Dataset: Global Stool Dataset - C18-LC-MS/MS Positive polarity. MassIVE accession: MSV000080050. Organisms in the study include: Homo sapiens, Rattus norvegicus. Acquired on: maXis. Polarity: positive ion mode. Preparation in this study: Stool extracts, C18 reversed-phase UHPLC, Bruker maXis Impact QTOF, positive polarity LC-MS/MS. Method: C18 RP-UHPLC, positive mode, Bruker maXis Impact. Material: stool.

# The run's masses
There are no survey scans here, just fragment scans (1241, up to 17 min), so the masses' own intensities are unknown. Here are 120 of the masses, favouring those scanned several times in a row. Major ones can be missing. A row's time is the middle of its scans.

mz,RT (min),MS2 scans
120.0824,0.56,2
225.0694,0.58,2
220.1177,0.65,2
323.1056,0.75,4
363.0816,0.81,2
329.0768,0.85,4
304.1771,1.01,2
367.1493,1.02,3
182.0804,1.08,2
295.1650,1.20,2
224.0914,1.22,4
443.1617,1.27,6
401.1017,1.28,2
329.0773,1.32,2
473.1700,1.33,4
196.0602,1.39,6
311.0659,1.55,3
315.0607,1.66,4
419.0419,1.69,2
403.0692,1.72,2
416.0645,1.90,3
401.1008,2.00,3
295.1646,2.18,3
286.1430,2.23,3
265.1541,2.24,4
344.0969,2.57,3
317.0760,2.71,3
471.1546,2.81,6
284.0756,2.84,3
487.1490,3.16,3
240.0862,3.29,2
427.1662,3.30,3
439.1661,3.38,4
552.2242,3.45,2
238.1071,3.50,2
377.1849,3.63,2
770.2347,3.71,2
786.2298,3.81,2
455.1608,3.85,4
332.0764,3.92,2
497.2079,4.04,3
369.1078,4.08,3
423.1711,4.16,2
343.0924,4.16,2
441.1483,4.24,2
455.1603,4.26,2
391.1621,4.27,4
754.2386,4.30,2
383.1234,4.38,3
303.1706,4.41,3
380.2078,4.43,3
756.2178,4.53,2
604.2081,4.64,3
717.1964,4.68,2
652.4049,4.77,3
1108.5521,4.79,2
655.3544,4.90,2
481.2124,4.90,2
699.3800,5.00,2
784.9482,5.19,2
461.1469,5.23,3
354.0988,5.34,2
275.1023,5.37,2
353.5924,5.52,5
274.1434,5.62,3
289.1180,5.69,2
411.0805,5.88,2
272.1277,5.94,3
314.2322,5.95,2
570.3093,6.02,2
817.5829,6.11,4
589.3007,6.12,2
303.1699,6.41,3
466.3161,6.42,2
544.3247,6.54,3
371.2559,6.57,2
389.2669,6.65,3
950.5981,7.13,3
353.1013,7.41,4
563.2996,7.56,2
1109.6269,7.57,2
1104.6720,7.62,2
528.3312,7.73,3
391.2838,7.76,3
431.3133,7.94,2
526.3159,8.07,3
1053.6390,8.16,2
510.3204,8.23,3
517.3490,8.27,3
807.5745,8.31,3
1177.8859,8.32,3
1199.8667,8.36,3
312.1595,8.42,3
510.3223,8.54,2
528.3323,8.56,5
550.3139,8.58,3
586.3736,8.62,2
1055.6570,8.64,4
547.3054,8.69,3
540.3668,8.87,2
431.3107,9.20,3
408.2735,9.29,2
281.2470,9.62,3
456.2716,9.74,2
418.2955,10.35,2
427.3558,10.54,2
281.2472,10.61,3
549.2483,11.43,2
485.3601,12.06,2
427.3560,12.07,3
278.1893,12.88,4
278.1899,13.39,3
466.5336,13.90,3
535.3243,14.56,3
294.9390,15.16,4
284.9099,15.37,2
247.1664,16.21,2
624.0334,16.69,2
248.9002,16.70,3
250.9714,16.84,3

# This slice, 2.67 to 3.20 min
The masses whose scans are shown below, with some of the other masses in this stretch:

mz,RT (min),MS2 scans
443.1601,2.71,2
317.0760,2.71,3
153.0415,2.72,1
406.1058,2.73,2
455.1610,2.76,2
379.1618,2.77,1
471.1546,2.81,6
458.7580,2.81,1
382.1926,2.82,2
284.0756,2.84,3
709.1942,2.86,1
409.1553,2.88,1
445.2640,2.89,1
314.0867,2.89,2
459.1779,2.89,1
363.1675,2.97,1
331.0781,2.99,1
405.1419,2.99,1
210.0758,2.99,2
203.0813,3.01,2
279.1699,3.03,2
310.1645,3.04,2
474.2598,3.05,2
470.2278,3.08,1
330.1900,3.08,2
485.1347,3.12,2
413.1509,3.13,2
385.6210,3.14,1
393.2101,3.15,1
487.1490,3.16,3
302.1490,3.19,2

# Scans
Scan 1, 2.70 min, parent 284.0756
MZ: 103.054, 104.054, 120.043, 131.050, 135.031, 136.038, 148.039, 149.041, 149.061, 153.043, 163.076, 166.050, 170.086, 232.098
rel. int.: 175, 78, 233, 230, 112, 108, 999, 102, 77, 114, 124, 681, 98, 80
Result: C12H14NO7+; most likely C12H13NO7 as [M+H]+. No structure assigned. (p = 0.77).
Peak formulas, by exact mass: 166.050: C8H8NO3+; 148.039: C8H6NO2+; 136.038: C7H6NO2+; 135.031: C7H5NO2+•; 103.054: C8H7+

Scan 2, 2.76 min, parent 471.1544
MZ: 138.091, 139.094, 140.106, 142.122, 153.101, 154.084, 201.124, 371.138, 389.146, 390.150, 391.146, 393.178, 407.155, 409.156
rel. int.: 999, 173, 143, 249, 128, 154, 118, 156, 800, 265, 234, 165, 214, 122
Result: Unassigned.

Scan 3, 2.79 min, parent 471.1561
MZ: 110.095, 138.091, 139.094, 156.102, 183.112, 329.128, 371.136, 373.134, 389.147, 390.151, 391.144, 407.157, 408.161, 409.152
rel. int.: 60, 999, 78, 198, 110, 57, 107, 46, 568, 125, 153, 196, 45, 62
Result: Small ions: 156.102 C8H14NO2+, 138.091 C8H12NO+.

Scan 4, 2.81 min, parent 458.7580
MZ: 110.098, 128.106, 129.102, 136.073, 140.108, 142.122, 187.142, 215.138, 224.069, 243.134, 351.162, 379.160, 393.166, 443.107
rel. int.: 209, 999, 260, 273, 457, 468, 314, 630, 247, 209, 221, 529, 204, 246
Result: Small ions: 142.122 C8H16NO+.

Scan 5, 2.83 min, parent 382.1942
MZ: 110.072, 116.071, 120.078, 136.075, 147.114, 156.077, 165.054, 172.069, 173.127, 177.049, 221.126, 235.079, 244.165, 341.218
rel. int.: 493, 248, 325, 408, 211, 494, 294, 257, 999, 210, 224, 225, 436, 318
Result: Small ions: 116.071 C5H10NO2+.

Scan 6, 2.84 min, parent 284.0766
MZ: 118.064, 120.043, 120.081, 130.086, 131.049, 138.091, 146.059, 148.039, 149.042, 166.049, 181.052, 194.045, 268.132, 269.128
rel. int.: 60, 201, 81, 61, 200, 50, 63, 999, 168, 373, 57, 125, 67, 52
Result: Ion formula probably C12H14NO7+. (p = 0.53).
Peak formulas, by exact mass: 194.045: C9H8NO4+ (loss of C3H6O3); 166.049: C8H8NO3+; 148.039: C8H6NO2+; 146.059: C9H8NO+; 138.091: C8H12NO+; 131.049: C9H7O+; 120.081: C8H10N+; 120.043: C7H6NO+; 118.064: C8H8N+

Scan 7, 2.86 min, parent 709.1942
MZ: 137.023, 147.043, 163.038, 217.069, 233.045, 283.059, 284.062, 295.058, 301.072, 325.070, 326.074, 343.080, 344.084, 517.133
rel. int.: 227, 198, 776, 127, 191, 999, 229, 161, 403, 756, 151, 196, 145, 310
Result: C32H37O18+; most likely C32H36O18 as [M+H]+. No structure assigned. (p = 0.79).
Peak formulas, by exact mass: 517.133: C25H25O12+; 343.080: C18H15O7+; 325.070: C18H13O6+; 301.072: C16H13O6+; 295.058: C17H11O5+; 283.059: C16H11O5+; 217.069: C9H13O6+; 163.038: C9H7O3+; 147.043: C9H7O2+; 137.023: C7H5O3+

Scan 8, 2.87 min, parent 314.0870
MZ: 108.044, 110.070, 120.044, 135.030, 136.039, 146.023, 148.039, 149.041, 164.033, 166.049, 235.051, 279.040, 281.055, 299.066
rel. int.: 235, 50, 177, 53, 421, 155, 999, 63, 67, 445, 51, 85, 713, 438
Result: Small ions: 110.070 C5H8N3+, 108.044 C6H6NO+. Candidate ion formulas, none certain: C14H12N5O4+, score 0.17.

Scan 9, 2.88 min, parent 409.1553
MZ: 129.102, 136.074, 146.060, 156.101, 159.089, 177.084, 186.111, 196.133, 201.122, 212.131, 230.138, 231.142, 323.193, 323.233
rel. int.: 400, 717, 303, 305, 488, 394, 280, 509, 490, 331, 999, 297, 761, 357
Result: Small ions: 129.102 C6H13N2O+.

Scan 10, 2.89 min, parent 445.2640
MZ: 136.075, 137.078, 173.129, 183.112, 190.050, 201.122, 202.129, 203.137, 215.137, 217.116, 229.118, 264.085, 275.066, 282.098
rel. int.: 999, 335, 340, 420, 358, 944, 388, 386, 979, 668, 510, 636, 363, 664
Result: Small ions: 136.075 C8H10NO+.

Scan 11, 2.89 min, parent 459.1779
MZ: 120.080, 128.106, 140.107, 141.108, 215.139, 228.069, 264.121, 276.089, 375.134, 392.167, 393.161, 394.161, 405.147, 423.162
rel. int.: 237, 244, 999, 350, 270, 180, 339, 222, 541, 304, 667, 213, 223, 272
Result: Losses from the precursor: 3 H2O to 405.147. Small ions: 120.080 C8H10N+.

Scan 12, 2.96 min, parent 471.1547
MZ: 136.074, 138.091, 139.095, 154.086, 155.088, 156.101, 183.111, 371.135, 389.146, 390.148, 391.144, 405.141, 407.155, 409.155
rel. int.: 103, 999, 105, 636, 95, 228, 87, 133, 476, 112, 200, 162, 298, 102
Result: Unknown.

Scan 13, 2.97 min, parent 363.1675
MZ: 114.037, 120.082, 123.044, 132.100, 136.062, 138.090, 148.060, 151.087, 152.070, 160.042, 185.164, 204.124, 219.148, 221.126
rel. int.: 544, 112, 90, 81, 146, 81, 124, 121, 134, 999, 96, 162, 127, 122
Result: Small ions: 123.044 C7H7O2+.

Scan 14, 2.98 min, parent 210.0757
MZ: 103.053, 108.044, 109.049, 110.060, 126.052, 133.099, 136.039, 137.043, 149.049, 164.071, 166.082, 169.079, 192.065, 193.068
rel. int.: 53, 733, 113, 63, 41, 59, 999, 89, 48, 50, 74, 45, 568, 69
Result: Likely 2-hydroxy-5-(propanoylamino)benzoic acid, CCC(=O)Nc1ccc(O)c(C(=O)O)c1 (C10H11NO4, [M+H]+). (p = 0.77). Likely class: Benzene and substituted derivatives.
Structure candidates for C10H11NO4 [M+H]+, most likely first: 2-hydroxy-5-(propanoylamino)benzoic acid, CCC(=O)Nc1ccc(O)c(C(=O)O)c1, p=0.77; something else, p=0.23
Peak formulas, by exact mass: 192.065: C10H10NO3+ (loss of H2O); 164.071: C9H10NO2+ (loss of CH2O2); 136.039: C7H6NO2+ (loss of C3H6O2); 110.060: C6H8NO+; 108.044: C6H6NO+; 103.053: C8H7+

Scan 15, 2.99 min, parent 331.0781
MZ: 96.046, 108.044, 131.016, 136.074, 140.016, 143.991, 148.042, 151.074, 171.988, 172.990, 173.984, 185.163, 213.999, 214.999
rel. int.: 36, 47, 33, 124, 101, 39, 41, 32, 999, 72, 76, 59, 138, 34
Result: C13H19N2O4S2+; most likely C13H18N2O4S2 as [M+H]+. No structure assigned. (p = 0.92). Likely class: Carboxylic acids and derivatives.
Peak formulas, by exact mass: 213.999: C8H8NO2S2+; 171.988: C6H6NOS2+; 148.042: C5H10NO2S+; 140.016: C6H6NOS+; 108.044: C6H6NO+

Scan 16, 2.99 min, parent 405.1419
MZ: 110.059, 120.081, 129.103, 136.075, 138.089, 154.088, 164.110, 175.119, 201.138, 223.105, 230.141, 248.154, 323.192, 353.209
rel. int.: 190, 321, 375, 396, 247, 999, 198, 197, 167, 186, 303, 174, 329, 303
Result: Small ions: 120.081 C8H10N+.

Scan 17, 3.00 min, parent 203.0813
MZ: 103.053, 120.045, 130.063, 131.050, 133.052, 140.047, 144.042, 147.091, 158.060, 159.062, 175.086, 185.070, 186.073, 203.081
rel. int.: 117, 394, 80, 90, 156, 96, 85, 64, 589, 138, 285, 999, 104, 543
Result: C11H11N2O2+; most likely C11H10N2O2 as [M+H]+. No structure assigned. (p = 0.90).
Structure candidates for C11H10N2O2 [M+H]+, most likely first: Vasicinone, O=c1c2ccccc2nc2n1CCC2O, p=0.22; spiro[1H-indole-3,3'-pyrrolidine]-2,2'-dione, O=C1NCCC12C(=O)Nc1ccccc12, p=0.08; 3-methyl-7-(methylamino)isoquinoline-5,8-dione, CNC1=CC(=O)c2cc(C)ncc2C1=O, p=0.05; something else, p=0.65
Peak formulas, by exact mass: 203.081: C11H11N2O2+ precursor; 185.070: C11H9N2O+ (loss of H2O); 175.086: C10H11N2O+ (loss of CO); 158.060: C10H8NO+ (loss of CH3NO); 147.091: C9H11N2+ (loss of C2O2); 133.052: C8H7NO+•; 131.050: C9H7O+ (loss of C2H4N2O); 120.045: C7H6NO+ (loss of C4H5NO); 103.053: C8H7+

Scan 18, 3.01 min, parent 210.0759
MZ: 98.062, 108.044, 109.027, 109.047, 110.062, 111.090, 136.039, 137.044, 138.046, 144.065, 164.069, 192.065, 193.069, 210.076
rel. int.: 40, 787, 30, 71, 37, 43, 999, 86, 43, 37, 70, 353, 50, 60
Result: C10H12NO4+; most likely C10H11NO4 as [M+H]+. No structure assigned. This scan alone may not settle the call. (p = 0.72).
Peak formulas, by exact mass: 210.076: C10H12NO4+ precursor; 192.065: C10H10NO3+ (loss of H2O); 136.039: C7H6NO2+ (loss of C3H6O2); 108.044: C6H6NO+

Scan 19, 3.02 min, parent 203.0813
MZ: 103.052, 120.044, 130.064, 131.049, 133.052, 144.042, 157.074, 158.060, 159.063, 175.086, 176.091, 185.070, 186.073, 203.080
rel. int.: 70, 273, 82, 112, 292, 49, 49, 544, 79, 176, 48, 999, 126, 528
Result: C11H11N2O2+; most likely C11H10N2O2 as [M+H]+. No structure assigned. (p = 0.82).
Structure candidates for C11H10N2O2 [M+H]+, most likely first: spiro[1H-indole-3,3'-pyrrolidine]-2,2'-dione, O=C1NCCC12C(=O)Nc1ccccc12, p=0.06; Vasicinone, O=c1c2ccccc2nc2n1CCC2O, p=0.05; something else, p=0.89
Peak formulas, by exact mass: 203.080: C11H11N2O2+ precursor; 185.070: C11H9N2O+ (loss of H2O); 175.086: C10H11N2O+ (loss of CO); 158.060: C10H8NO+ (loss of CH3NO); 133.052: C8H7NO+•; 131.049: C9H7O+ (loss of C2H4N2O); 130.064: C9H8N+ (loss of C2H3NO2); 120.044: C7H6NO+ (loss of C4H5NO)

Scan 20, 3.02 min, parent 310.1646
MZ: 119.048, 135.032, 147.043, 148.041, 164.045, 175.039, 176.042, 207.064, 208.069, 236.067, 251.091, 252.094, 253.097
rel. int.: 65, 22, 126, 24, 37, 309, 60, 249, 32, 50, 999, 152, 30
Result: C16H24NO5, seen as [M]+. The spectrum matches Sinapine, COc1cc(C=CC(=O)OCC[N+](C)(C)C)cc(OC)c1O (MSI level 2). Stereochemistry is not determined.
Peak formulas, by exact mass: 251.091: C13H15O5+ (piece *CCOC(=O)C=Cc1cc(OC)c(O)c(OC)c1); 207.064: C11H11O4+ (piece *C(=O)C=Cc1cc(OC)c(O)c(OC)c1); 147.043: C9H7O2+ coumaroyl acylium; 119.048: C8H7O+

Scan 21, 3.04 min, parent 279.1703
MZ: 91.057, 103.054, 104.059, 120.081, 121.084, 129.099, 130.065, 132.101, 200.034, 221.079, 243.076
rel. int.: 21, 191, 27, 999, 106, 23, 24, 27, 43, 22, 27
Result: Tentatively 2-[[(2S)-2-amino-3-phenylpropanoyl]amino]hexanoic acid, CCCCC(NC(=O)C(N)Cc1ccccc1)C(=O)O or a related isomer (C15H22N2O3, [M+H]+). (p = 0.52). Likely class: Carboxylic acids and derivatives.
Peak formulas, by exact mass: 120.081: C8H10N+; 103.054: C8H7+

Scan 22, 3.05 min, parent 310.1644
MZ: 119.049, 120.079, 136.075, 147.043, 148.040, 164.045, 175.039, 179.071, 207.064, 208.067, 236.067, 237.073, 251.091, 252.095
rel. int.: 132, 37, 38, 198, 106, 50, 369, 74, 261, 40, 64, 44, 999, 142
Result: Level 3: C16H24NO5 | [M]+ | Sinapine or isomer | COc1cc(C=CC(=O)OCC[N+](C)(C)C)cc(OC)c1O.
Peak formulas, by exact mass: 251.091: C13H15O5+ (loss of C3H9N); 207.064: C11H11O4+; 147.043: C9H7O2+; 119.049: C8H7O+

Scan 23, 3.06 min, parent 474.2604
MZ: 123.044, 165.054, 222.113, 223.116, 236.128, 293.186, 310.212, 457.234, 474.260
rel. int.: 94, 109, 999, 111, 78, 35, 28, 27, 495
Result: Likely Di-dihydrocaffeoyl spermidine, O=C(CCc1ccc(O)c(O)c1)NCCCCNCCCNC(=O)CCc1ccc(O)c(O)c1 (C25H35N3O6, [M+H]+). (p = 0.81). Likely class: Phenols.
Structure candidates for C25H35N3O6 [M+H]+, most likely first: Di-dihydrocaffeoyl spermidine, O=C(CCc1ccc(O)c(O)c1)NCCCCNCCCNC(=O)CCc1ccc(O)c(O)c1, p=0.81; NCCCCN(CCCNC(=O)CCc1ccc(O)c(O)c1)C(=O)CCc1ccc(O)c(O)c1, p=0.06; NCCCNCCCCN(C(=O)CCc1ccc(O)c(O)c1)C(=O)CCc1ccc(O)c(O)c1, p=0.03; NCCCN(CCCCNC(=O)CCc1ccc(O)c(O)c1)C(=O)CCc1ccc(O)c(O)c1, p=0.03; something else, p=0.07
Peak formulas, by exact mass: 474.260: C25H36N3O6+ precursor; 236.128: C13H18NO3+ (piece *CCCCNC(=O)CCc1ccc(O)c(O)c1); 222.113: C12H16NO3+ (piece *CCCNC(=O)CCc1ccc(O)c(O)c1); 165.054: C9H9O3+ (piece *C(=O)CCc1ccc(O)c(O)c1); 123.044: C7H7O2+ (piece *Cc1ccc(O)c(O)c1)

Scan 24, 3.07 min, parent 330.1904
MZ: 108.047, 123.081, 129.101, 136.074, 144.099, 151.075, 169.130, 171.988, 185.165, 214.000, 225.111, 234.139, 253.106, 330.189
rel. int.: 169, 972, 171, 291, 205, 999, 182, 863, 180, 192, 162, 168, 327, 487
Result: Ion formula probably C16H28NO6+.

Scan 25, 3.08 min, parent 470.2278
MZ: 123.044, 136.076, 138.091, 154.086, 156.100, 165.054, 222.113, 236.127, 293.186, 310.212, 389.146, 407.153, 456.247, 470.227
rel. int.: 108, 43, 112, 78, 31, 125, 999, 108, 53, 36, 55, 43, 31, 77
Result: Small ions: 154.086 C8H12NO2+. Candidate ion formulas, none certain: C25H32N3O6+, score 0.17.

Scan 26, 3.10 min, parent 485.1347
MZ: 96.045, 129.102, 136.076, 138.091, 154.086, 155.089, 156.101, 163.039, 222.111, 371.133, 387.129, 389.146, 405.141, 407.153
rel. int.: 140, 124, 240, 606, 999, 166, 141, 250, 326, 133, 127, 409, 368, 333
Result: Reads as metal adduct ion. (p = 0.54)

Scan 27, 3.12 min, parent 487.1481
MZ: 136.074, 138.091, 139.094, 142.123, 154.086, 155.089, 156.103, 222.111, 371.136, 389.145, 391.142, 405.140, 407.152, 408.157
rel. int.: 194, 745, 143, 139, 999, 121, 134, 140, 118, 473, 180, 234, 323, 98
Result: Small ions: 154.086 C8H12NO2+, 142.123 C8H16NO+.

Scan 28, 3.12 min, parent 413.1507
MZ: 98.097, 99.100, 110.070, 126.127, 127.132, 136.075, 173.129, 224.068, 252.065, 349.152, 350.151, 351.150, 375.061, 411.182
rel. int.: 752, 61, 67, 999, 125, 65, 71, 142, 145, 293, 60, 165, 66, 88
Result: Small ions: 126.127 C8H16N+, 98.097 C6H12N+.

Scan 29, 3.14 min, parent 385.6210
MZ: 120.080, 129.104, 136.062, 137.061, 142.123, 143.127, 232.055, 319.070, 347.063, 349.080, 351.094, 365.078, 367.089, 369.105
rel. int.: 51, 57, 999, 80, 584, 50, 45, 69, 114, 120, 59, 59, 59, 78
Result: Small ions: 142.123 C8H16NO+, 120.080 C8H10N+.

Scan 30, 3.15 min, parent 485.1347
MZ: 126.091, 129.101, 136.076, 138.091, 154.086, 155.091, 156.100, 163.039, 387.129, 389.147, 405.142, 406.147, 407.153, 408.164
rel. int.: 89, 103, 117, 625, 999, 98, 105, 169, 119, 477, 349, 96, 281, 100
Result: Reads as metal adduct ion. (p = 0.54)

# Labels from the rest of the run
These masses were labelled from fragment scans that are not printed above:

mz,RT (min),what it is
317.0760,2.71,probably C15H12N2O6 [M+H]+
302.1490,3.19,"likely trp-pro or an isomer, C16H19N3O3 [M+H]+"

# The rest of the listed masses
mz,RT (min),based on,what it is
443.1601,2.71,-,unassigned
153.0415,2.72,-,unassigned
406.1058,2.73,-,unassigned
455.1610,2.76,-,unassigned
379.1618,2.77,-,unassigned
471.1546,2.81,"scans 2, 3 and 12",unassigned
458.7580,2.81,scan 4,unassigned
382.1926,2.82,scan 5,unassigned
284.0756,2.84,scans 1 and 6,probably C12H13NO7 [M+H]+
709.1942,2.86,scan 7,probably C32H36O18 [M+H]+
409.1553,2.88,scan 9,unassigned
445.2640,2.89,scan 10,unassigned
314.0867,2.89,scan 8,unassigned
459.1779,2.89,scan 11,unassigned
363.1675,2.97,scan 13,unassigned
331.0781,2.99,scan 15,probably C13H18N2O4S2 [M+H]+
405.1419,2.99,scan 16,unassigned
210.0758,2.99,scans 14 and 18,"likely 2-hydroxy-5-(propanoylamino)benzoic acid, C10H11NO4 [M+H]+"
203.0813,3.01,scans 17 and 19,probably C11H10N2O2 [M+H]+
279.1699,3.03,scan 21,"tentatively 2-[[(2S)-2-amino-3-phenylpropanoyl]amino]hexanoic acid or an isomer, C15H22N2O3 [M+H]+"
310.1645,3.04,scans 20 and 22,"putatively Sinapine, C16H24NO5 [M]+"
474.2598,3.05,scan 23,"likely Di-dihydrocaffeoyl spermidine, C25H35N3O6 [M+H]+"
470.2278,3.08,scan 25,unassigned
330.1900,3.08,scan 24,tentatively C16H28NO6+
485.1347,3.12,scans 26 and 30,probably a metal adduct ion
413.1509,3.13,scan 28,unassigned
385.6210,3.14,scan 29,unassigned
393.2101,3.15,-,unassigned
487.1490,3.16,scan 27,unassigned